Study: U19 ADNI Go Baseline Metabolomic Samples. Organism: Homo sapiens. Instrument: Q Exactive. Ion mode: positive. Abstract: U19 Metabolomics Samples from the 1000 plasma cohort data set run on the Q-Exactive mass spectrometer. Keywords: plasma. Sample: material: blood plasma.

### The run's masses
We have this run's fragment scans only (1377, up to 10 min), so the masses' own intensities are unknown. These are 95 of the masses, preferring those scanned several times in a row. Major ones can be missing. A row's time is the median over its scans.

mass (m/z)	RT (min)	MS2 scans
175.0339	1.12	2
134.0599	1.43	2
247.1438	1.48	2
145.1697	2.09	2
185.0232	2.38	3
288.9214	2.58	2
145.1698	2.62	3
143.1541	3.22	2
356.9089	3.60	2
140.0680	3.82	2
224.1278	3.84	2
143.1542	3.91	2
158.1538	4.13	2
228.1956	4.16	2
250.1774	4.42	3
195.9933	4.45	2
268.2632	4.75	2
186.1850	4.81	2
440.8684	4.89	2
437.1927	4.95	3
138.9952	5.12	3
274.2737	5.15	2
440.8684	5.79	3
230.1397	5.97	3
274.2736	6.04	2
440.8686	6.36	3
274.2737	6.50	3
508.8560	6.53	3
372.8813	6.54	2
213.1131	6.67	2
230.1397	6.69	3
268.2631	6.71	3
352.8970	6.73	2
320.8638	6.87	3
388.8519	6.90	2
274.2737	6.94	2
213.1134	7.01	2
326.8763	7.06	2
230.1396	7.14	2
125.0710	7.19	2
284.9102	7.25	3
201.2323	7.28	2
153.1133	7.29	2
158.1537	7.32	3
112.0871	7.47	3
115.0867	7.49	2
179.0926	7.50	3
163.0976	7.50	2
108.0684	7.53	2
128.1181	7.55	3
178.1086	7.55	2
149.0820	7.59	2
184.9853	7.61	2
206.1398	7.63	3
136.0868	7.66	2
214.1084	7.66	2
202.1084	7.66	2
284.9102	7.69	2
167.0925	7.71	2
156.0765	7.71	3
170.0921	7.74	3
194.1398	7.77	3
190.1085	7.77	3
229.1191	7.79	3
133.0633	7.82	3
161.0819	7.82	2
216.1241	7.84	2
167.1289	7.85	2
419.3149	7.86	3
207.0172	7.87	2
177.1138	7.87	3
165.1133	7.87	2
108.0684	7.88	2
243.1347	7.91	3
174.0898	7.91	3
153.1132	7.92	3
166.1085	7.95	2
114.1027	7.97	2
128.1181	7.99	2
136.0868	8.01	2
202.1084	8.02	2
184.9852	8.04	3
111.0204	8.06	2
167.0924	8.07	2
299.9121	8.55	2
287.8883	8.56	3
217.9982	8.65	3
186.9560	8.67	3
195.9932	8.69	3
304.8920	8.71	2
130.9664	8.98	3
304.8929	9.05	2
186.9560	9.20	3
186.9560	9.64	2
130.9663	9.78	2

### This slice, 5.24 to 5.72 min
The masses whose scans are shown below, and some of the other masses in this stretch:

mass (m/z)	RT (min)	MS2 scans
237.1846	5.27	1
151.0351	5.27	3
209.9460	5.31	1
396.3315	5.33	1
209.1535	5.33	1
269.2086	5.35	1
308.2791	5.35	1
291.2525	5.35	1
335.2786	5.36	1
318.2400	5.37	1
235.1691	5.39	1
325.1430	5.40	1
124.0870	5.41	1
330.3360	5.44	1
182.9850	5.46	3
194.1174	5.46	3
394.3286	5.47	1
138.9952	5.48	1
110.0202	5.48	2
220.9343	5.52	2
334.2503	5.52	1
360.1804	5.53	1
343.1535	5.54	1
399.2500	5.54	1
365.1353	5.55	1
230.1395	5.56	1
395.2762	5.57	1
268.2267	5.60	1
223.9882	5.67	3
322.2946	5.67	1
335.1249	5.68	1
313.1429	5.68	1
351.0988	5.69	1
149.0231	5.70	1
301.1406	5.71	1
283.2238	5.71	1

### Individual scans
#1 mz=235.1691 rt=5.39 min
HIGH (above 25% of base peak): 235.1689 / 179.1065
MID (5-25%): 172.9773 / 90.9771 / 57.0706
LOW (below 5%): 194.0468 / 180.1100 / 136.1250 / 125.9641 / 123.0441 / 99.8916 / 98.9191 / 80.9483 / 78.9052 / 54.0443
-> [M+H]+ of C15H22O2, probably 3,5-Ditert-butyl-4-hydroxybenzaldehyde, CC(C)(C)c1cc(C=O)cc(C(C)(C)C)c1O. Confidence 0.86.
Possible structures for C15H22O2 [M+H]+ (probability):
3,5-Ditert-butyl-4-hydroxybenzaldehyde, CC(C)(C)c1cc(C=O)cc(C(C)(C)C)c1O (0.86)
3,5-Di-tert-butylsalicylaldehyde, CC(C)(C)c1cc(C=O)c(O)c(C(C)(C)C)c1 (0.08)
not listed (0.06)
Peak formulas, by exact mass:
m/z 57.0706 C4H9+ (*C(C)(C)C)
m/z 123.0441 C7H7O2+
m/z 179.1065 C11H15O2+ (*c1cc(C=O)cc(C(C)(C)C)c1O)
m/z 235.1689 C15H23O2+ precursor

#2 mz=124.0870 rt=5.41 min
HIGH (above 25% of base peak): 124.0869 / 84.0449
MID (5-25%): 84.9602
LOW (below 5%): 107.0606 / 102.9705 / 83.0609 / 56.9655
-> Tentative composition C6H10N3+.

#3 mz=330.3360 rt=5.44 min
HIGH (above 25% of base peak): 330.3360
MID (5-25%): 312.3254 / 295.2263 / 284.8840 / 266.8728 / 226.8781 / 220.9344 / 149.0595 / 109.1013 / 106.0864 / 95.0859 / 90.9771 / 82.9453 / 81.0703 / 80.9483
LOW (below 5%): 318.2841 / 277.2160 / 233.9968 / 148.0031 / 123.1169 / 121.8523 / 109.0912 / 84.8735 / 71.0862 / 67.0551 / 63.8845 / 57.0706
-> The ion is C20H44NO2+.

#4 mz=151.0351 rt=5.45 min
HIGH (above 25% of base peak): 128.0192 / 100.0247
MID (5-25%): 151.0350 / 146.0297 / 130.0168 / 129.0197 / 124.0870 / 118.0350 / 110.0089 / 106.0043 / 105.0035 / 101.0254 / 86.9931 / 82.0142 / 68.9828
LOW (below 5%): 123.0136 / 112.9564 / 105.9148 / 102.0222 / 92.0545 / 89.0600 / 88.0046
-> Likely magnesium adduct ion: MgC5H7N2O2+. Confidence 0.79.

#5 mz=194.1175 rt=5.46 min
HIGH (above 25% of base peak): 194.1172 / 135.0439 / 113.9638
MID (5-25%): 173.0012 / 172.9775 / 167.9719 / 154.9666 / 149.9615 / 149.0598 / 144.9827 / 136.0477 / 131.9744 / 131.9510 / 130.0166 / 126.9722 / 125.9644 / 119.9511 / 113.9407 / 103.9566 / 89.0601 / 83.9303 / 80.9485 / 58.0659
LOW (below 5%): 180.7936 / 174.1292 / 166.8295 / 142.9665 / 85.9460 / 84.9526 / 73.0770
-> The ion is C11H16NO2+. This scan alone may not settle the call. Some main peaks are unassigned, so the spectrum may be mixed.

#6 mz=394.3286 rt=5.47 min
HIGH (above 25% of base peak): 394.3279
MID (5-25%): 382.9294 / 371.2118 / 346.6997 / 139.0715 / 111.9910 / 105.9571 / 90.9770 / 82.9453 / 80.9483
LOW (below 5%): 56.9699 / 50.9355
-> The ion is C22H45NNaO3+. This ion alone may not settle the call.

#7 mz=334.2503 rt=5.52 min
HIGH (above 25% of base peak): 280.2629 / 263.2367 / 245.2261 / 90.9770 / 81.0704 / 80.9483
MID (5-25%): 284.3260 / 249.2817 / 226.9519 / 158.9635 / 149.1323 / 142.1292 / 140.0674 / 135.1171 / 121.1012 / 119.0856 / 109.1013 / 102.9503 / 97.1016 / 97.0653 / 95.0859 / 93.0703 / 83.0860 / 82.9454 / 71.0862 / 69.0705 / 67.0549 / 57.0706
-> Tentative composition C19H37KNO+. This ion alone may not settle the call. Confidence 0.66.
Peak formulas, by exact mass:
m/z 57.0706 C4H9+
m/z 67.0549 C5H7+
m/z 69.0705 C5H9+
m/z 71.0862 C5H11+
m/z 81.0704 C6H9+
m/z 83.0860 C6H11+
m/z 93.0703 C7H9+
m/z 95.0859 C7H11+
m/z 97.0653 C6H9O+
m/z 97.1016 C7H13+
m/z 109.1013 C8H13+
m/z 119.0856 C9H11+
m/z 121.1012 C9H13+
m/z 135.1171 C10H15+
m/z 149.1323 C11H17+
m/z 245.2261 C18H29+
m/z 263.2367 C18H31O+
m/z 280.2629 C18H34NO+ (loss of CH3K)

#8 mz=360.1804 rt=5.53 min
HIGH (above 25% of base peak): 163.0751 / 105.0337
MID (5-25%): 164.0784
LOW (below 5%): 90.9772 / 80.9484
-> Tentative composition C20H26NO5+. This ion alone may not settle the call. Confidence 0.87.
Peak formulas, by exact mass:
m/z 105.0337 C7H5O+
m/z 163.0751 C10H11O2+

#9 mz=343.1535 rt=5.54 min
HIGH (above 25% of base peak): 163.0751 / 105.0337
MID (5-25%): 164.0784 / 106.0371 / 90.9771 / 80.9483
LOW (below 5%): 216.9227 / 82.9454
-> [M+H]+ of C20H22O5; best candidate, uncertain: Di(propylene glycol) dibenzoate, CC(COCC(C)OC(=O)c1ccccc1)OC(=O)c1ccccc1. Confidence 0.60. Likely class: Benzene and substituted derivatives.
Possible structures for C20H22O5 [M+H]+ (probability):
Di(propylene glycol) dibenzoate, CC(COCC(C)OC(=O)c1ccccc1)OC(=O)c1ccccc1 (0.60)
2-(2-benzoyloxypropoxy)propyl benzoate, CC(COC(=O)c1ccccc1)OCC(C)OC(=O)c1ccccc1 (0.11)
3-(3-benzoyloxypropoxy)propyl benzoate, O=C(OCCCOCCCOC(=O)c1ccccc1)c1ccccc1 (0.10)
2-(1-benzoyloxypropan-2-yloxy)propyl benzoate, CC(COC(=O)c1ccccc1)OC(C)COC(=O)c1ccccc1 (0.09)
not listed (0.10)
Peak formulas, by exact mass:
m/z 105.0337 C7H5O+
m/z 163.0751 C10H11O2+

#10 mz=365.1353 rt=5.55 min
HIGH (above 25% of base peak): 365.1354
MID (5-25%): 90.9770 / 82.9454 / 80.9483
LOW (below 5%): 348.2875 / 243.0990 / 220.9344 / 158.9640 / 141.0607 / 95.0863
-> Elutes with scan 9, and together they fit one molecule, C20H22O5, as [M+H]+ there and [M+Na]+ here. That would make the ion C20H22NaO5+.

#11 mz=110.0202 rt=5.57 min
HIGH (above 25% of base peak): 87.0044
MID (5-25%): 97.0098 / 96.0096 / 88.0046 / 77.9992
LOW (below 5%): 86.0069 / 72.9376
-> Likely inorganic or metal-containing ion. This scan alone may not settle the call. Confidence 0.89.

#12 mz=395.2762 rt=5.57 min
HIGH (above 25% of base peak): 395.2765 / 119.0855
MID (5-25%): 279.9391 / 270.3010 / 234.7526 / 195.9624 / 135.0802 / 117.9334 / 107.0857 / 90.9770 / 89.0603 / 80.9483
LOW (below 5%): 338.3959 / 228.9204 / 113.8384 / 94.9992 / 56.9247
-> Likely formula C21H40O5 ([M+Na]+, ion C21H40NaO5+). This ion alone may not settle the call. Confidence 0.90.
Peak formulas, by exact mass:
m/z 107.0857 C8H11+
m/z 119.0855 C9H11+
m/z 135.0802 C9H11O+
m/z 395.2765 C21H40NaO5+ precursor

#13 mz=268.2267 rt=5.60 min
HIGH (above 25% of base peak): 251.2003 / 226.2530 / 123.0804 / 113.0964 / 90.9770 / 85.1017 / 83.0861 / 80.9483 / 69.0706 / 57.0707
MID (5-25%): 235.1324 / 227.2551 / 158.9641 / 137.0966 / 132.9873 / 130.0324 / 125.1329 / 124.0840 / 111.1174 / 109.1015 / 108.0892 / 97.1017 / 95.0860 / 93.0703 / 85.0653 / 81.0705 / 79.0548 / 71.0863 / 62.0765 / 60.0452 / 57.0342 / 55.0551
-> Likely formula C16H26O2 ([M+NH4]+, ion C16H30NO2+). Confidence 0.83.
Peak formulas, by exact mass:
m/z 55.0551 C4H7+
m/z 57.0342 C3H5O+
m/z 57.0707 C4H9+
m/z 69.0706 C5H9+
m/z 71.0863 C5H11+
m/z 79.0548 C6H7+
m/z 81.0705 C6H9+
m/z 83.0861 C6H11+
m/z 85.0653 C5H9O+
m/z 85.1017 C6H13+
m/z 93.0703 C7H9+
m/z 95.0860 C7H11+
m/z 97.1017 C7H13+
m/z 109.1015 C8H13+
m/z 111.1174 C8H15+
m/z 113.0964 C7H13O+
m/z 123.0804 C8H11O+
m/z 125.1329 C9H17+
m/z 137.0966 C9H13O+
m/z 251.2003 C16H27O2+ (loss of NH3)

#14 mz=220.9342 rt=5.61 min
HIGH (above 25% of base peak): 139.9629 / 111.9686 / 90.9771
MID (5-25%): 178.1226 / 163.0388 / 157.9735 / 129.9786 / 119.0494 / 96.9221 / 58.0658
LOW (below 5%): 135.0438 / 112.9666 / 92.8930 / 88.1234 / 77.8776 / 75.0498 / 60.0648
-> Likely inorganic or metal-containing ion. Confidence 0.80.

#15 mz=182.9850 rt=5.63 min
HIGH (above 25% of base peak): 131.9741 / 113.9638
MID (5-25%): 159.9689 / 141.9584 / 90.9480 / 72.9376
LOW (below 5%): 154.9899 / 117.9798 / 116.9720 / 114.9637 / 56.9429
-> Likely inorganic or metal-containing ion. Confidence 0.80.

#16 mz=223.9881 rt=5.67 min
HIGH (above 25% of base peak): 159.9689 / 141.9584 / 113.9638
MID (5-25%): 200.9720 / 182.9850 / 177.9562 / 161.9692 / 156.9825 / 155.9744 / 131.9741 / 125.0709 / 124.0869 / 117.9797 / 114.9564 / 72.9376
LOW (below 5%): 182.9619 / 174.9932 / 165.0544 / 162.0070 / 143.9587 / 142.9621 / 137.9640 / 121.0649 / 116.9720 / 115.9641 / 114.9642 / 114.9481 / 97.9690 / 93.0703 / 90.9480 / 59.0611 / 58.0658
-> Likely inorganic or metal-containing ion. Confidence 0.80.

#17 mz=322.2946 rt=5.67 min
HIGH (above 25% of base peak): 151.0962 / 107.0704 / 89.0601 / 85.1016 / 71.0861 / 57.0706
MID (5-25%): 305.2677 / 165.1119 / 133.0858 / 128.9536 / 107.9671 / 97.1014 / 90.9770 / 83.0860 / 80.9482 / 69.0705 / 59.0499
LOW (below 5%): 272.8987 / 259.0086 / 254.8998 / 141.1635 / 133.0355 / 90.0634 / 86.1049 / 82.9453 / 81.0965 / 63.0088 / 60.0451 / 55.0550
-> Likely formula C17H36O4 ([M+NH4]+, ion C17H40NO4+). Confidence 0.95. Likely class: Organooxygen compounds.
Peak formulas, by exact mass:
m/z 57.0706 C4H9+
m/z 59.0499 C3H7O+
m/z 69.0705 C5H9+
m/z 71.0861 C5H11+
m/z 83.0860 C6H11+
m/z 85.1016 C6H13+
m/z 97.1014 C7H13+
m/z 107.0704 C4H11O3+
m/z 141.1635 C10H21+
m/z 151.0962 C6H15O4+
m/z 165.1119 C7H17O4+

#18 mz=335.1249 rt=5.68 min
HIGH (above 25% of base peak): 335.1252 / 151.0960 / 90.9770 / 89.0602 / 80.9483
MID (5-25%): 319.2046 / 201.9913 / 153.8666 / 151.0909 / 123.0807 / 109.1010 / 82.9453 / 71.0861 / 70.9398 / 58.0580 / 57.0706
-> The ion is C19H20NaO4+. This ion alone may not settle the call. Some main peaks are unassigned, so the spectrum may be mixed.

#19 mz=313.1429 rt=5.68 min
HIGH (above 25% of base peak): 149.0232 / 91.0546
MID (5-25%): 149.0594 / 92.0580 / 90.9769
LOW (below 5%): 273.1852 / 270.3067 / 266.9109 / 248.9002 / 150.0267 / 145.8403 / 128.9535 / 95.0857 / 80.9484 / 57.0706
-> Tentatively Benzyl butyl phthalate, CCCCOC(=O)c1ccccc1C(=O)OCc1ccccc1 or a related isomer (C19H20O4, [M+H]+). Confidence 0.51. Likely class: Benzene and substituted derivatives. This scan alone may not settle the call.
Possible structures for C19H20O4 [M+H]+ (probability):
Benzyl butyl phthalate, CCCCOC(=O)c1ccccc1C(=O)OCc1ccccc1 (0.30)
not listed (0.70)
Peak formulas, by exact mass:
m/z 91.0546 C7H7+
m/z 149.0232 C8H5O3+
m/z 149.0594 C9H9O2+

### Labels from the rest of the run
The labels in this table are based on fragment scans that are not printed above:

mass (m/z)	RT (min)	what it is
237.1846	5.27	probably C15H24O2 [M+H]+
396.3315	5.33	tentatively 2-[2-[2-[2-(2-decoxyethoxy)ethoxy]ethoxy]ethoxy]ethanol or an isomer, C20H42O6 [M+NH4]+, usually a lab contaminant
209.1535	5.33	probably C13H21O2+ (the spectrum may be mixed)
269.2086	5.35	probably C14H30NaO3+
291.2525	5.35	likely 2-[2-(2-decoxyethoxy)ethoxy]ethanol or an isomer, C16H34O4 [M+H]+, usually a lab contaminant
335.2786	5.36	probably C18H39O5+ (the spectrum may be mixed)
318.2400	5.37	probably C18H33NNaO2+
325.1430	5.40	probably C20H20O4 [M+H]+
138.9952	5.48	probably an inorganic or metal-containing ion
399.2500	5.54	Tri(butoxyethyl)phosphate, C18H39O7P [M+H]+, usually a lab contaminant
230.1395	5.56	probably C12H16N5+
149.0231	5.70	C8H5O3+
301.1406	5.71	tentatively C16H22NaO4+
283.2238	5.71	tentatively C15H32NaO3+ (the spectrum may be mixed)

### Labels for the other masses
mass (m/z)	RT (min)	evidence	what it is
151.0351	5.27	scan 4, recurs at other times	probably a magnesium adduct ion (perhaps background, or a peak's tail)
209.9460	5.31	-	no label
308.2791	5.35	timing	probably [M+NH4]+ of the molecule that gives 291.2525 (likely 2-[2-(2-decoxyethoxy)ethoxy]ethanol or an isomer), usually a lab contaminant
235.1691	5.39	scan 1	likely 3,5-Ditert-butyl-4-hydroxybenzaldehyde, C15H22O2 [M+H]+, usually a lab contaminant
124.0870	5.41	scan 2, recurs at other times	tentatively C6H10N3+ (perhaps background, or a peak's tail)
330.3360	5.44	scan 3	probably C20H44NO2+
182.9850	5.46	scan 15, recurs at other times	probably an inorganic or metal-containing ion (perhaps background, or a peak's tail)
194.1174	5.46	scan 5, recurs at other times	probably C11H16NO2+ (the spectrum may be mixed) (perhaps background, or a peak's tail)
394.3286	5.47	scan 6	probably C22H45NNaO3+
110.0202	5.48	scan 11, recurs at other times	probably an inorganic or metal-containing ion (perhaps background, or a peak's tail)
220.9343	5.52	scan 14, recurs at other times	probably an inorganic or metal-containing ion (perhaps background, or a peak's tail)
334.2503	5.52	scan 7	tentatively C19H37KNO+
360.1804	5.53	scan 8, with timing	probably [M+NH4]+ of the molecule that gives 343.1535 (tentatively Di(propylene glycol) dibenzoate), usually a lab contaminant
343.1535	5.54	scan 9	tentatively Di(propylene glycol) dibenzoate, C20H22O5 [M+H]+, usually a lab contaminant
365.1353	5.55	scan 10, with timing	probably [M+Na]+ of the molecule that gives 343.1535 (tentatively Di(propylene glycol) dibenzoate), usually a lab contaminant
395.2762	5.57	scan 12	probably C21H40O5 [M+Na]+
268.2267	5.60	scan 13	probably C16H26O2 [M+NH4]+
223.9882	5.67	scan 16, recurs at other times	probably an inorganic or metal-containing ion (perhaps background, or a peak's tail)
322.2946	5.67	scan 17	probably C17H36O4 [M+NH4]+
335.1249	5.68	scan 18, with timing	probably [M+Na]+ of the molecule that gives 313.1429 (tentatively Benzyl butyl phthalate or an isomer), usually a lab contaminant
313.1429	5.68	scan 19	tentatively Benzyl butyl phthalate or an isomer, C19H20O4 [M+H]+, usually a lab contaminant
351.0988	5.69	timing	probably [M+K]+ of the molecule that gives 313.1429 (tentatively Benzyl butyl phthalate or an isomer), usually a lab contaminant

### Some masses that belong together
- At 5.35 min, 2 masses probably come from one molecule, likely 2-[2-(2-decoxyethoxy)ethoxy]ethanol or an isomer (C16H34O4), usually a lab contaminant: 291.2525 [M+H]+ and 308.2791 [M+NH4]+.
- At 5.54 min, 3 masses probably come from one molecule, tentatively Di(propylene glycol) dibenzoate (C20H22O5), usually a lab contaminant: 343.1535 [M+H]+, 365.1353 [M+Na]+ and 360.1804 [M+NH4]+.
- At 5.68 min, 3 masses probably come from one molecule, tentatively Benzyl butyl phthalate or an isomer (C19H20O4), usually a lab contaminant: 313.1429 [M+H]+, 335.1249 [M+Na]+ and 351.0988 [M+K]+.